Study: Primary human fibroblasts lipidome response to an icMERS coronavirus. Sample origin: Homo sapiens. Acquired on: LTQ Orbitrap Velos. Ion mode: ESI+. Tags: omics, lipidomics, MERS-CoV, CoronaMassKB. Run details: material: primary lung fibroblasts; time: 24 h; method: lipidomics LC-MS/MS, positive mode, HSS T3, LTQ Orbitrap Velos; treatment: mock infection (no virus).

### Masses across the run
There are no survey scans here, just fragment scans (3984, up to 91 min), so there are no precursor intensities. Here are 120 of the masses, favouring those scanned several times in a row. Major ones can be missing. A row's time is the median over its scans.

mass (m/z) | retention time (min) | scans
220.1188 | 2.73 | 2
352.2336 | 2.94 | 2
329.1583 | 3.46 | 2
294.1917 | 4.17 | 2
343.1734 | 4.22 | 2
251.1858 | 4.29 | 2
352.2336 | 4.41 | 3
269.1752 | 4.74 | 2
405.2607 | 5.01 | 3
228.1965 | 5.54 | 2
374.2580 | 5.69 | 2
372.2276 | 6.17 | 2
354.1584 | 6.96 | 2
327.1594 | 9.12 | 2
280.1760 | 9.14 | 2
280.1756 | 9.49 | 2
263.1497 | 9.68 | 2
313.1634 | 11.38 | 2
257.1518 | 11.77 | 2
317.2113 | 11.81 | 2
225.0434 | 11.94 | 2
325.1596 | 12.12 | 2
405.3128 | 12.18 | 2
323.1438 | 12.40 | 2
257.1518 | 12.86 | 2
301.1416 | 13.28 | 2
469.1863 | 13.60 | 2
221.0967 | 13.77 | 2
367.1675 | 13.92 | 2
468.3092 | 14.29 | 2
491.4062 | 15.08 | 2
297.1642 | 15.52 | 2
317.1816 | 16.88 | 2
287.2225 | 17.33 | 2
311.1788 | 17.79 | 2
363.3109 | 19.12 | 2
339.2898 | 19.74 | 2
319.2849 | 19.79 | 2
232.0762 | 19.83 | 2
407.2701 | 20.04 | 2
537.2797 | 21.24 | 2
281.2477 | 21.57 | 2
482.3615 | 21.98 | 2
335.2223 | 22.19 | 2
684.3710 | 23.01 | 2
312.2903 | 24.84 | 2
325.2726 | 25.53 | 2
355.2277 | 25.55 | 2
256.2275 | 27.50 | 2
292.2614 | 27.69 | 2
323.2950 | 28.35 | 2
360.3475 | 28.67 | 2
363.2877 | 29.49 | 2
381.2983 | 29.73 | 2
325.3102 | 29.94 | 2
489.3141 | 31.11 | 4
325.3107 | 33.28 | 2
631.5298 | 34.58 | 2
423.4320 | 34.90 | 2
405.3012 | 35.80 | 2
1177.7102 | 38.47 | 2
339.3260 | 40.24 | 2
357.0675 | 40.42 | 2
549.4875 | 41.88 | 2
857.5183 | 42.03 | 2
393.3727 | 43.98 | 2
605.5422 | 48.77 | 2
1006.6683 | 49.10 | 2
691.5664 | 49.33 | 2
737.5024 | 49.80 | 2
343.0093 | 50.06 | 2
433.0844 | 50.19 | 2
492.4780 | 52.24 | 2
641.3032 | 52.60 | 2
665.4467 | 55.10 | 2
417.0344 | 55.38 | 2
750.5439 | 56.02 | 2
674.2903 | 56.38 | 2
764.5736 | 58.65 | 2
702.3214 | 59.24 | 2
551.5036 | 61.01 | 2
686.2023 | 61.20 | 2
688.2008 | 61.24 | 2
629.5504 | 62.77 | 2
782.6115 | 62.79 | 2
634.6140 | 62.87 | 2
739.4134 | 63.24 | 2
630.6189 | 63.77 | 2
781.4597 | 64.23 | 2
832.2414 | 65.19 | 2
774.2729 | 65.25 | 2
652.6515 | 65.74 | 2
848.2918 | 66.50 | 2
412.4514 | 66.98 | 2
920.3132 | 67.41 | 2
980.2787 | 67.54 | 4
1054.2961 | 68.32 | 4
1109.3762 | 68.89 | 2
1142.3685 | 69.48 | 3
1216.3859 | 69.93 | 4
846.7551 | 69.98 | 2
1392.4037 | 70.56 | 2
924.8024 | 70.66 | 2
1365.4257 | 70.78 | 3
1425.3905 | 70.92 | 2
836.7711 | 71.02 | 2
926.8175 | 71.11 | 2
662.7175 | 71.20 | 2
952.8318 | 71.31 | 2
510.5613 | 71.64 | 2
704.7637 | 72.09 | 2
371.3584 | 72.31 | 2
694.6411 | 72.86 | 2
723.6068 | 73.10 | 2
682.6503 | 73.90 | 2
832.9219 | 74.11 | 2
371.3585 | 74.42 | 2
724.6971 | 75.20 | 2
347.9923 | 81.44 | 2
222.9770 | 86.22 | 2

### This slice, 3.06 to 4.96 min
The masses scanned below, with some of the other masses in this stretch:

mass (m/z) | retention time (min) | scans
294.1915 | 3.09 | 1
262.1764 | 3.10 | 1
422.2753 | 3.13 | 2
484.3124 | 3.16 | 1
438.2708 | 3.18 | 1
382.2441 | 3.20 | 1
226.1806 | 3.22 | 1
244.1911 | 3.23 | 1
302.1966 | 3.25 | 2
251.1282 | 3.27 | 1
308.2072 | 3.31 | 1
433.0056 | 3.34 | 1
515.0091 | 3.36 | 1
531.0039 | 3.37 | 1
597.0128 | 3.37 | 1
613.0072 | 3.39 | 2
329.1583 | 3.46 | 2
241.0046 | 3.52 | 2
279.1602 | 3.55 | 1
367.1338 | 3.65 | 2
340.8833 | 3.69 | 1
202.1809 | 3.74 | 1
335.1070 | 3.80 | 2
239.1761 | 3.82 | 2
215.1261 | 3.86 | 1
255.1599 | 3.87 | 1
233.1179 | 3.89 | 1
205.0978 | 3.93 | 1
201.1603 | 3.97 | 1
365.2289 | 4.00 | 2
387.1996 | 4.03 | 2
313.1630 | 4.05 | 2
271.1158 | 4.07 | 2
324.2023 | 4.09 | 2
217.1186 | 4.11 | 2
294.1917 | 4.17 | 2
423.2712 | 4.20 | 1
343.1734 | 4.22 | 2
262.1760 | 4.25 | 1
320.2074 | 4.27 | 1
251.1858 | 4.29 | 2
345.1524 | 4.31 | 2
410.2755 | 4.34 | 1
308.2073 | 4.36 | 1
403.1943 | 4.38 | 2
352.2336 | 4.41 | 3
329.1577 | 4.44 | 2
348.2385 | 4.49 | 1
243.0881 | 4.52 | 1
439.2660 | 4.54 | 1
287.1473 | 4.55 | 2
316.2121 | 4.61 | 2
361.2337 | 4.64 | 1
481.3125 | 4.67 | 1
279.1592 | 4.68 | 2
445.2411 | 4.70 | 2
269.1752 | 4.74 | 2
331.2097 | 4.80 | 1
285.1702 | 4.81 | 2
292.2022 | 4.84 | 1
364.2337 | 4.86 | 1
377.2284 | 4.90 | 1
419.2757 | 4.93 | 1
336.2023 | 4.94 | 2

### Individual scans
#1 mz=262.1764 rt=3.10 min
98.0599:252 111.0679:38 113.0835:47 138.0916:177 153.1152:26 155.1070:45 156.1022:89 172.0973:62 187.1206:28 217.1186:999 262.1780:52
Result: Losses from the precursor: C2H7N to 217.1186. Formula candidates: C11H24N3O4+ 0.73. If C11H24N3O4+: fragment formulas: 217.1186 C9H17N2O4+, 172.0973 C8H14NO3+, 156.1022 C8H14NO2+, 155.1070 C9H15O2+, 138.0916 C8H12NO+, 98.0599 C5H8NO+.

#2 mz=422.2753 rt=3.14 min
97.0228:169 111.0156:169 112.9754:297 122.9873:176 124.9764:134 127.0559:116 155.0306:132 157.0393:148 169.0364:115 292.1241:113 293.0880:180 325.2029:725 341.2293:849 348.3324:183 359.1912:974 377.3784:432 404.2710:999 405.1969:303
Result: Composition C20H40NO8+; not identified further. A better scan would help confirm this.

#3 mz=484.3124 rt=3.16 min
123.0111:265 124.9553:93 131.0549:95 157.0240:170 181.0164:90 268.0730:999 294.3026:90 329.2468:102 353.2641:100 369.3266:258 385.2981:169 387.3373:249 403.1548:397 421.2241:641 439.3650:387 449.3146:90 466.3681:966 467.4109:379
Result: Ion formula probably C22H46NO10+. A better scan would help confirm this. Some main peaks are unassigned, so the spectrum may be mixed.

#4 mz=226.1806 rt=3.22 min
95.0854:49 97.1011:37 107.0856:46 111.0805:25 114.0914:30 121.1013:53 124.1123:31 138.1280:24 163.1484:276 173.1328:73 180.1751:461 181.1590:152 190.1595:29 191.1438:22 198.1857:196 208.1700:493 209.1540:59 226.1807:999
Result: Composition C13H24NO2+; not identified further.
Peak assignments:
  226.1807 C13H24NO2+ precursor
  209.1540 C13H21O2+ (NH3 lost)
  208.1700 C13H22NO+ (H2O lost)
  198.1857 C12H24NO+ (CO lost)
  191.1438 C13H19O+ (H2O + NH3 lost)
  190.1595 C13H20N+ (2 H2O lost)
  181.1590 C12H21O+ (CH3NO lost)
  180.1751 C12H22N+ (CH2O2 lost)
  173.1328 C13H17+ (2 H2O + NH3 lost)
  163.1484 C12H19+ (CH5NO2 lost)
  138.1280 C9H16N+ (C4H8O2 lost)
  124.1123 C8H14N+
  121.1013 C9H13+
  114.0914 C6H12NO+
  111.0805 C7H11O+
  107.0856 C8H11+
  97.1011 C7H13+
  95.0854 C7H11+

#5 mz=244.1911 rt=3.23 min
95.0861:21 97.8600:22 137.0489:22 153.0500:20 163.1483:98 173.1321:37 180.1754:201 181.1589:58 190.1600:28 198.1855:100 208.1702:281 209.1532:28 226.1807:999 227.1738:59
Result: C13H26NO3+; most likely C13H25NO3 as [M+H]+. No structure assigned.
Peak assignments:
  226.1807 C13H24NO2+ (H2O lost)
  208.1702 C13H22NO+ (2 H2O lost)
  198.1855 C12H24NO+ (CH2O2 lost)
  181.1589 C12H21O+ (CH5NO2 lost)
  180.1754 C12H22N+ (CH2O2 + H2O lost)
  163.1483 C12H19+
Ranked candidates for C13H25NO3 [M+H]+:
  13-amino-13-oxotridecanoic acid, NC(=O)CCCCCCCCCCCC(=O)O (in silico): 0.08
  N-Undecanoylglycine, CCCCCCCCCCC(=O)NCC(=O)O: 0.05
  NCCCC(=O)CCCCCCCCC(=O)O (in silico): 0.04
  other: 0.83

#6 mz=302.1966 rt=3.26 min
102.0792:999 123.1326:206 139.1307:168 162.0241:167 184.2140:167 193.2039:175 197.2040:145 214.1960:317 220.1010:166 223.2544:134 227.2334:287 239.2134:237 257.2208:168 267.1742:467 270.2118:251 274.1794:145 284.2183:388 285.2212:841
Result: Ion formula probably C15H28NO5+. Some main peaks are unassigned, so the spectrum may be mixed.

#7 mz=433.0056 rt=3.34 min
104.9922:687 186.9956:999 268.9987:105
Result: Likely salt cluster ion: C10H15O10Na6+.

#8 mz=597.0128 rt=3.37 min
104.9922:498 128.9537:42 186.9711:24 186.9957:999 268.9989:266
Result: Likely salt cluster ion: C14H21O14Na8+.

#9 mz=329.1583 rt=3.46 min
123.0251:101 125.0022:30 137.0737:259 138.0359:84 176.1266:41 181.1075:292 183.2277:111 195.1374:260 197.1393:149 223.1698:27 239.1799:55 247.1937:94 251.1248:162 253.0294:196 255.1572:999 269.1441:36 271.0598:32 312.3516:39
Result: Ion formula probably C14H26NaO7+. A better scan would help confirm this.
Peak assignments:
  255.1572 C12H24NaO4+ (C2H2O3 lost)
  251.1248 C12H20NaO4+ (C2H6O3 lost)
  195.1374 C12H19O2+
  181.1075 C7H17O5+

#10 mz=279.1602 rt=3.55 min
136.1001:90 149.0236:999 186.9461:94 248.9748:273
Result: Ion formula probably C16H23O4+.
Peak assignments:
  149.0236 C8H5O3+
Ranked candidates for C16H22O4 [M+H]+:
  Octyl hydrogen phthalate, CCCCCCCCOC(=O)c1ccccc1C(=O)O: 0.28
  other: 0.72

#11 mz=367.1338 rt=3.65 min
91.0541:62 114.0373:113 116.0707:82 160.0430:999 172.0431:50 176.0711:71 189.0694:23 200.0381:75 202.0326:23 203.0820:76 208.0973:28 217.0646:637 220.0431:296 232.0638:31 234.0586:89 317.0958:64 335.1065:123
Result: Likely COC(=O)C(NC(=O)Cc1ccccc1)C1NC(C(=O)O)C(C)(C)S1 (C17H22N2O5S, [M+H]+). Likely class: Carboxylic acids and derivatives.
Peak assignments:
  335.1065 C16H19N2O4S+ (CH4O lost)
  317.0958 C16H17N2O3S+
  234.0586 C12H12NO2S+
  220.0431 C11H10NO2S+
  203.0820 C11H11N2O2+
  200.0381 C8H10NO3S+
  176.0711 C10H10NO2+
  172.0431 C7H10NO2S+
  160.0430 C6H10NO2S+
  116.0707 C5H10NO2+
  114.0373 C5H8NS+
  91.0541 C7H7+ benzyl/tropylium
Ranked candidates for C17H22N2O5S [M+H]+:
  COC(=O)C(NC(=O)Cc1ccccc1)C1NC(C(=O)O)C(C)(C)S1: 0.72
  other: 0.28

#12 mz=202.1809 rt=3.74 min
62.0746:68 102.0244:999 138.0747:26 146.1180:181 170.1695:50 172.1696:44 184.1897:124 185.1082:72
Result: Ion formula probably C11H24NO2+. A better scan would help confirm this. Some main peaks are unassigned, so the spectrum may be mixed.

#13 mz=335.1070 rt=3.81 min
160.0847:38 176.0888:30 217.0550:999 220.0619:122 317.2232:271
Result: [M+H]+ of C16H18N2O4S; probably Penicillin G, CC1(C)SC2C(NC(=O)Cc3ccccc3)C(=O)N2C1C(=O)O or a near isomer. A better scan would help confirm this.
Peak assignments:
  217.0550 C12H11NOS+•

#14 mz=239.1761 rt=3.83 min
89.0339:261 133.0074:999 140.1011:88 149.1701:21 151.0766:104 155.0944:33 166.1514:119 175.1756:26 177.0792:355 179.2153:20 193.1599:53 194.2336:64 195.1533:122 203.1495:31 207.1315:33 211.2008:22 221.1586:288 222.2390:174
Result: Ion formula probably C13H23N2O2+. A better scan would help confirm this. Some main peaks are unassigned, so the spectrum may be mixed.

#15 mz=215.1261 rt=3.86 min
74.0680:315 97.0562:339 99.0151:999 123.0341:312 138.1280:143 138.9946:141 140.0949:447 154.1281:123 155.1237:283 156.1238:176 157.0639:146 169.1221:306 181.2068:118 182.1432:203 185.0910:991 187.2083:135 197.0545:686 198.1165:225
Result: Losses from the precursor: C2H5NO2 to 140.0949. Low-mass fragments fit 138.1280 C9H16N+.

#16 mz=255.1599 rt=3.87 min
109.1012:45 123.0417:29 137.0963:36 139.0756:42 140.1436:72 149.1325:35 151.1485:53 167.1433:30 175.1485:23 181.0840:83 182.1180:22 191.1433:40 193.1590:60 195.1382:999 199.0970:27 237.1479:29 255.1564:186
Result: C14H23O4+; most likely C14H22O4 as [M+H]+. No structure assigned.
Peak assignments:
  255.1564 C14H23O4+ precursor
  195.1382 C12H19O2+ (C2H4O2 lost)
  193.1590 C13H21O+ (CH2O3 lost)
  191.1433 C13H19O+ (CH2O2 + H2O lost)
  151.1485 C11H19+
  139.0756 C8H11O2+
  109.1012 C8H13+

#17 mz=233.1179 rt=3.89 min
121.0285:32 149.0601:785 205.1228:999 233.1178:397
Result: Composition C14H17O3+; not identified further.
Peak assignments:
  233.1178 C14H17O3+ precursor
  205.1228 C13H17O2+ (CO lost)
  149.0601 C9H9O2+ (C5H8O lost)

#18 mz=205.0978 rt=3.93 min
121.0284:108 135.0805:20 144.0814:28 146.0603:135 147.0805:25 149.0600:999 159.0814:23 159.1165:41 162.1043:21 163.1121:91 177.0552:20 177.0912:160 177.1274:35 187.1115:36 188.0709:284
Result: Tentatively Tryptophan, NC(Cc1c[nH]c2ccccc12)C(=O)O or a related isomer (C11H12N2O2, [M+H]+). Likely class: Indoles and derivatives.
Peak assignments:
  188.0709 C11H10NO2+ (NH3 lost)
  149.0600 C9H9O2+ (C2H4N2 lost)
  146.0603 C9H8NO+ (C2H5NO lost)
  121.0284 C7H5O2+ (C4H8N2 lost)
Ranked candidates for C11H12N2O2 [M+H]+:
  Tryptophan, NC(Cc1c[nH]c2ccccc12)C(=O)O: 0.44
  2-(1H-indol-3-ylmethylamino)acetic acid, O=C(O)CNCc1c[nH]c2ccccc12: 0.06
  other: 0.50

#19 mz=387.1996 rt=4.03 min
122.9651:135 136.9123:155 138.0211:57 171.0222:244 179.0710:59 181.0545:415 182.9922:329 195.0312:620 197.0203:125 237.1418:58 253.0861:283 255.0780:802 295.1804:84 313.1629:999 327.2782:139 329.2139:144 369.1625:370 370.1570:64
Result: Ion formula probably C17H32NaO8+. A better scan would help confirm this. Some main peaks are unassigned, so the spectrum may be mixed.

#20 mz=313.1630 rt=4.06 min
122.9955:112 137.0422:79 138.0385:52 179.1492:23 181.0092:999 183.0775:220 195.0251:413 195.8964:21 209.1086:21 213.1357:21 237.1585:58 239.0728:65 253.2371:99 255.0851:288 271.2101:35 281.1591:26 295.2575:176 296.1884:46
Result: Ion formula probably C14H26NaO6+. A better scan would help confirm this. Some main peaks are unassigned, so the spectrum may be mixed.

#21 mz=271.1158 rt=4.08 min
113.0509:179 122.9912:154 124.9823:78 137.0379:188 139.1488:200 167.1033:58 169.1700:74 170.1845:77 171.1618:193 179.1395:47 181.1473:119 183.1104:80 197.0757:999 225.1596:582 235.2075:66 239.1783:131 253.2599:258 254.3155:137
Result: Not annotated.

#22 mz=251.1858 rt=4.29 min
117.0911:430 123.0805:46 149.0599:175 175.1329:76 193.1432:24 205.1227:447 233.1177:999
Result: Ion formula probably C12H27O5+. Some main peaks are unassigned, so the spectrum may be mixed.

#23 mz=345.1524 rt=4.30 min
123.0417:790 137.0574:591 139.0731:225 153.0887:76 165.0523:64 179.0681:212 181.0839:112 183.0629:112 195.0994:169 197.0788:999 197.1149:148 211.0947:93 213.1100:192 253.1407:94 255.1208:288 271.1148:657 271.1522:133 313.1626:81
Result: C14H26NaO8+; most likely C14H26O8 as [M+Na]+. No structure assigned.
Peak assignments:
  271.1522 C12H24NaO5+ (C2H2O3 lost)
  271.1148 C11H20NaO6+ (C3H6O2 lost)
  255.1208 C11H20NaO5+ (C3H6O3 lost)
  253.1407 C12H22NaO4+ (C2H4O4 lost)
  213.1100 C9H18NaO4+
  211.0947 C9H16NaO4+
  197.1149 C9H18NaO3+
  197.0788 C8H14NaO4+
  195.0994 C9H16NaO3+
  183.0629 C7H12NaO4+
  181.0839 C8H14NaO3+
  179.0681 C8H12NaO3+
  165.0523 C7H10NaO3+
  153.0887 C7H14NaO2+
  139.0731 C6H12NaO2+
  137.0574 C6H10NaO2+
  123.0417 C5H8NaO2+

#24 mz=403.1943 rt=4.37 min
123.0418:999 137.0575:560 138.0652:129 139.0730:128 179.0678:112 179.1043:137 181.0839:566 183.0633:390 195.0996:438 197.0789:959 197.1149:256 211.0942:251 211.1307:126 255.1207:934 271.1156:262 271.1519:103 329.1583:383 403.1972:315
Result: C17H32NaO9+; most likely C17H32O9 as [M+Na]+. No structure assigned.
Peak assignments:
  403.1972 C17H32NaO9+ precursor
  329.1583 C14H26NaO7+ (C3H6O2 lost)
  271.1519 C12H24NaO5+
  271.1156 C11H20NaO6+
  255.1207 C11H20NaO5+
  211.1307 C10H20NaO3+
  211.0942 C9H16NaO4+
  197.1149 C9H18NaO3+
  197.0789 C8H14NaO4+
  195.0996 C9H16NaO3+
  183.0633 C7H12NaO4+
  181.0839 C8H14NaO3+
  179.1043 C9H16NaO2+
  179.0678 C8H12NaO3+
  139.0730 C6H12NaO2+
  137.0575 C6H10NaO2+
  123.0418 C5H8NaO2+

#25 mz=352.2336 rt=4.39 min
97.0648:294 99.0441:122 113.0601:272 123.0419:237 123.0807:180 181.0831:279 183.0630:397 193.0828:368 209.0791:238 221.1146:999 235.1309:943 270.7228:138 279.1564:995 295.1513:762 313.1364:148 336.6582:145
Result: Composition C16H34NO7+; not identified further. A better scan would help confirm this. Some main peaks are unassigned, so the spectrum may be mixed.

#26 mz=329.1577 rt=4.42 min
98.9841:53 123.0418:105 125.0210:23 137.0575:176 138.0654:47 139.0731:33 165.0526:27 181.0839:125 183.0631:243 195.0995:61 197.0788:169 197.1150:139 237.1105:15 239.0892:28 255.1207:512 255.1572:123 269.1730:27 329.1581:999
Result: Losses from the precursor: C2H2O3 to 255.1572, C5H8O4 to 197.1150. Formula candidates: C14H26NaO7+ 0.20.

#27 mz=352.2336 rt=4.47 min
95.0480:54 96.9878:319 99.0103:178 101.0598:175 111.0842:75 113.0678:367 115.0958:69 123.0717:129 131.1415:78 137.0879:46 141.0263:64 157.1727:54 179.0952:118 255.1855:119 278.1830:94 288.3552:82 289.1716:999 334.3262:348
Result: Composition C16H34NO7+; not identified further. A better scan would help confirm this. Some main peaks are unassigned, so the spectrum may be mixed.

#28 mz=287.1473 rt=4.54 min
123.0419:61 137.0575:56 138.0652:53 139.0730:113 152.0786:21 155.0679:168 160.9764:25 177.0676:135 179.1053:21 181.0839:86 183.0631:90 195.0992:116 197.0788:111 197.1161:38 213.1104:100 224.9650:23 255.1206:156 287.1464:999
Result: Ion formula probably C12H24NaO6+.
Peak assignments:
  287.1464 C12H24NaO6+ precursor
  255.1206 C11H20NaO5+ (CH4O lost)
  213.1104 C9H18NaO4+ (C3H6O2 lost)
  197.0788 C8H14NaO4+ (C4H10O2 lost)
  195.0992 C9H16NaO3+ (C3H8O3 lost)
  183.0631 C7H12NaO4+
  181.0839 C8H14NaO3+
  179.1053 C9H16NaO2+
  155.0679 C6H12NaO3+
  139.0730 C6H12NaO2+
  137.0575 C6H10NaO2+
  123.0419 C5H8NaO2+

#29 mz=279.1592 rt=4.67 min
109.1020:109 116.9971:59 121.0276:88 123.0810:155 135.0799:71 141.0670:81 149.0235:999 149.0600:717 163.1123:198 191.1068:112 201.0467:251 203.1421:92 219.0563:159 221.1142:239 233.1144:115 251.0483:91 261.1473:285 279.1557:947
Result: C16H23O4+; most likely C16H22O4 as [M+H]+. No structure assigned. Likely class: Benzene and substituted derivatives.
Peak assignments:
  191.1068 C12H15O2+ (C4H8O2 lost)
  163.1123 C11H15O+
  149.0600 C9H9O2+
  149.0235 C8H5O3+
  135.0799 C9H11O+
  123.0810 C8H11O+
  121.0276 C7H5O2+
  109.1020 C8H13+
Ranked candidates for C16H22O4 [M+H]+:
  Dibutyl phthalate, CCCCOC(=O)c1ccccc1C(=O)OCCCC: 0.29
  Octyl hydrogen phthalate, CCCCCCCCOC(=O)c1ccccc1C(=O)O: 0.06
  Diisobutyl phthalate, CC(C)COC(=O)c1ccccc1C(=O)OCC(C)C: 0.05
  other: 0.60

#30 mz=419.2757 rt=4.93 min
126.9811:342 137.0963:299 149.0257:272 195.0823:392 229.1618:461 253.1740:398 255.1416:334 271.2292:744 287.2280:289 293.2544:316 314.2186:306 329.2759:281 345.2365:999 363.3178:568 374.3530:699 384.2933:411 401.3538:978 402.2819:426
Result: Low-mass fragments fit 137.0963 C9H13O+.

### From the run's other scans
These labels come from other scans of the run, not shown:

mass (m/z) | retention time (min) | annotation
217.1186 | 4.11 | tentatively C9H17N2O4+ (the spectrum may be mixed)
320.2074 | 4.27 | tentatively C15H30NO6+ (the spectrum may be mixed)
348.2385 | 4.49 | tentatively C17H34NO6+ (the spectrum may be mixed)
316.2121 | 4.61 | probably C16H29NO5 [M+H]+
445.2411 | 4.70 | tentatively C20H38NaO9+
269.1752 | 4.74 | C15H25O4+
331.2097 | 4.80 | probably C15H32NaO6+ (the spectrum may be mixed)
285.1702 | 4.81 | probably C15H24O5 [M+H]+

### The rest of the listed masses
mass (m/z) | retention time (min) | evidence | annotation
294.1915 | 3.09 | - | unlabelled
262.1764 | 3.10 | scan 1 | unlabelled
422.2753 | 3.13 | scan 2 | probably C20H40NO8+
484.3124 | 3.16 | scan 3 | tentatively C22H46NO10+ (the spectrum may be mixed)
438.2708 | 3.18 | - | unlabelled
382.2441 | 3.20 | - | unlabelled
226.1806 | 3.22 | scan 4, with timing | probably [M+H-H2O]+ of the molecule that gives 244.1911 (C13H25NO3)
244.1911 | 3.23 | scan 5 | probably C13H25NO3 [M+H]+
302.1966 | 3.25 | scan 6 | tentatively C15H28NO5+ (the spectrum may be mixed)
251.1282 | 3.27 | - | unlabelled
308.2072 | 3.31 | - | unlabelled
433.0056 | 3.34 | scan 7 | probably a salt cluster ion
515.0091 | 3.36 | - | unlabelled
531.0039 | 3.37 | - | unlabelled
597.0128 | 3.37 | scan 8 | probably a salt cluster ion
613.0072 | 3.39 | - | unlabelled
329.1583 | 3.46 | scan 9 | tentatively C14H26NaO7+
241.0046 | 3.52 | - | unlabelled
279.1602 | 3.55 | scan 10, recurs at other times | tentatively C16H23O4+ (perhaps background, or a peak's tail)
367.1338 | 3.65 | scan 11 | likely COC(=O)C(NC(=O)Cc1ccccc1)C1NC(C(=O)O)C(C)(C)S1, C17H22N2O5S [M+H]+
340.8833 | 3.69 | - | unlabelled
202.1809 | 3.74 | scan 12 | tentatively C11H24NO2+ (the spectrum may be mixed)
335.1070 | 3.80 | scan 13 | likely Penicillin G or an isomer, C16H18N2O4S [M+H]+
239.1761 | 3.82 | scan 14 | tentatively C13H23N2O2+ (the spectrum may be mixed)
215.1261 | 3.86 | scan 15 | unlabelled
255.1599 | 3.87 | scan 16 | probably C14H22O4 [M+H]+
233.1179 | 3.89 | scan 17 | C14H17O3+
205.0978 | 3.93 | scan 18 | tentatively Tryptophan or an isomer, C11H12N2O2 [M+H]+
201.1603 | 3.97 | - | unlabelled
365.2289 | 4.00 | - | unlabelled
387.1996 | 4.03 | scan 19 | tentatively C17H32NaO8+ (the spectrum may be mixed)
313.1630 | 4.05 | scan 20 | tentatively C14H26NaO6+ (the spectrum may be mixed)
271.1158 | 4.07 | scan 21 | unlabelled
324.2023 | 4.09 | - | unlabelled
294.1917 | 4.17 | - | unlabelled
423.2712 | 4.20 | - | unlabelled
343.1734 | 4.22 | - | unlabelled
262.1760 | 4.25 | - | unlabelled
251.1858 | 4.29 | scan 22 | tentatively C12H27O5+ (the spectrum may be mixed)
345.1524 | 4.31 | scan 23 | probably C14H26O8 [M+Na]+
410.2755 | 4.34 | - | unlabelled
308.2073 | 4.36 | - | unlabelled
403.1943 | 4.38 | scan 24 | probably C17H32O9 [M+Na]+
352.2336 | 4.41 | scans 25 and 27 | probably C16H34NO7+ (the spectrum may be mixed)
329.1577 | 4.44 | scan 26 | unlabelled
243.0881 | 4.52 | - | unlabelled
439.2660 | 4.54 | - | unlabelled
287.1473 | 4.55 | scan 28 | tentatively C12H24NaO6+
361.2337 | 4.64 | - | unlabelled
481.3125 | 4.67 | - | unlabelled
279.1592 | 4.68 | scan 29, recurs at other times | probably C16H22O4 [M+H]+ (perhaps background, or a peak's tail)
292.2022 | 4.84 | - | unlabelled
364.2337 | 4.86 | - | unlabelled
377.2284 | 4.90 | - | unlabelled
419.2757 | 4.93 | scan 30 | unlabelled
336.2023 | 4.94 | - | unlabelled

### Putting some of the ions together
- At 3.23 min, 2 masses probably come from one molecule, C13H25NO3: 244.1911 [M+H]+ and 226.1806 [M+H-H2O]+.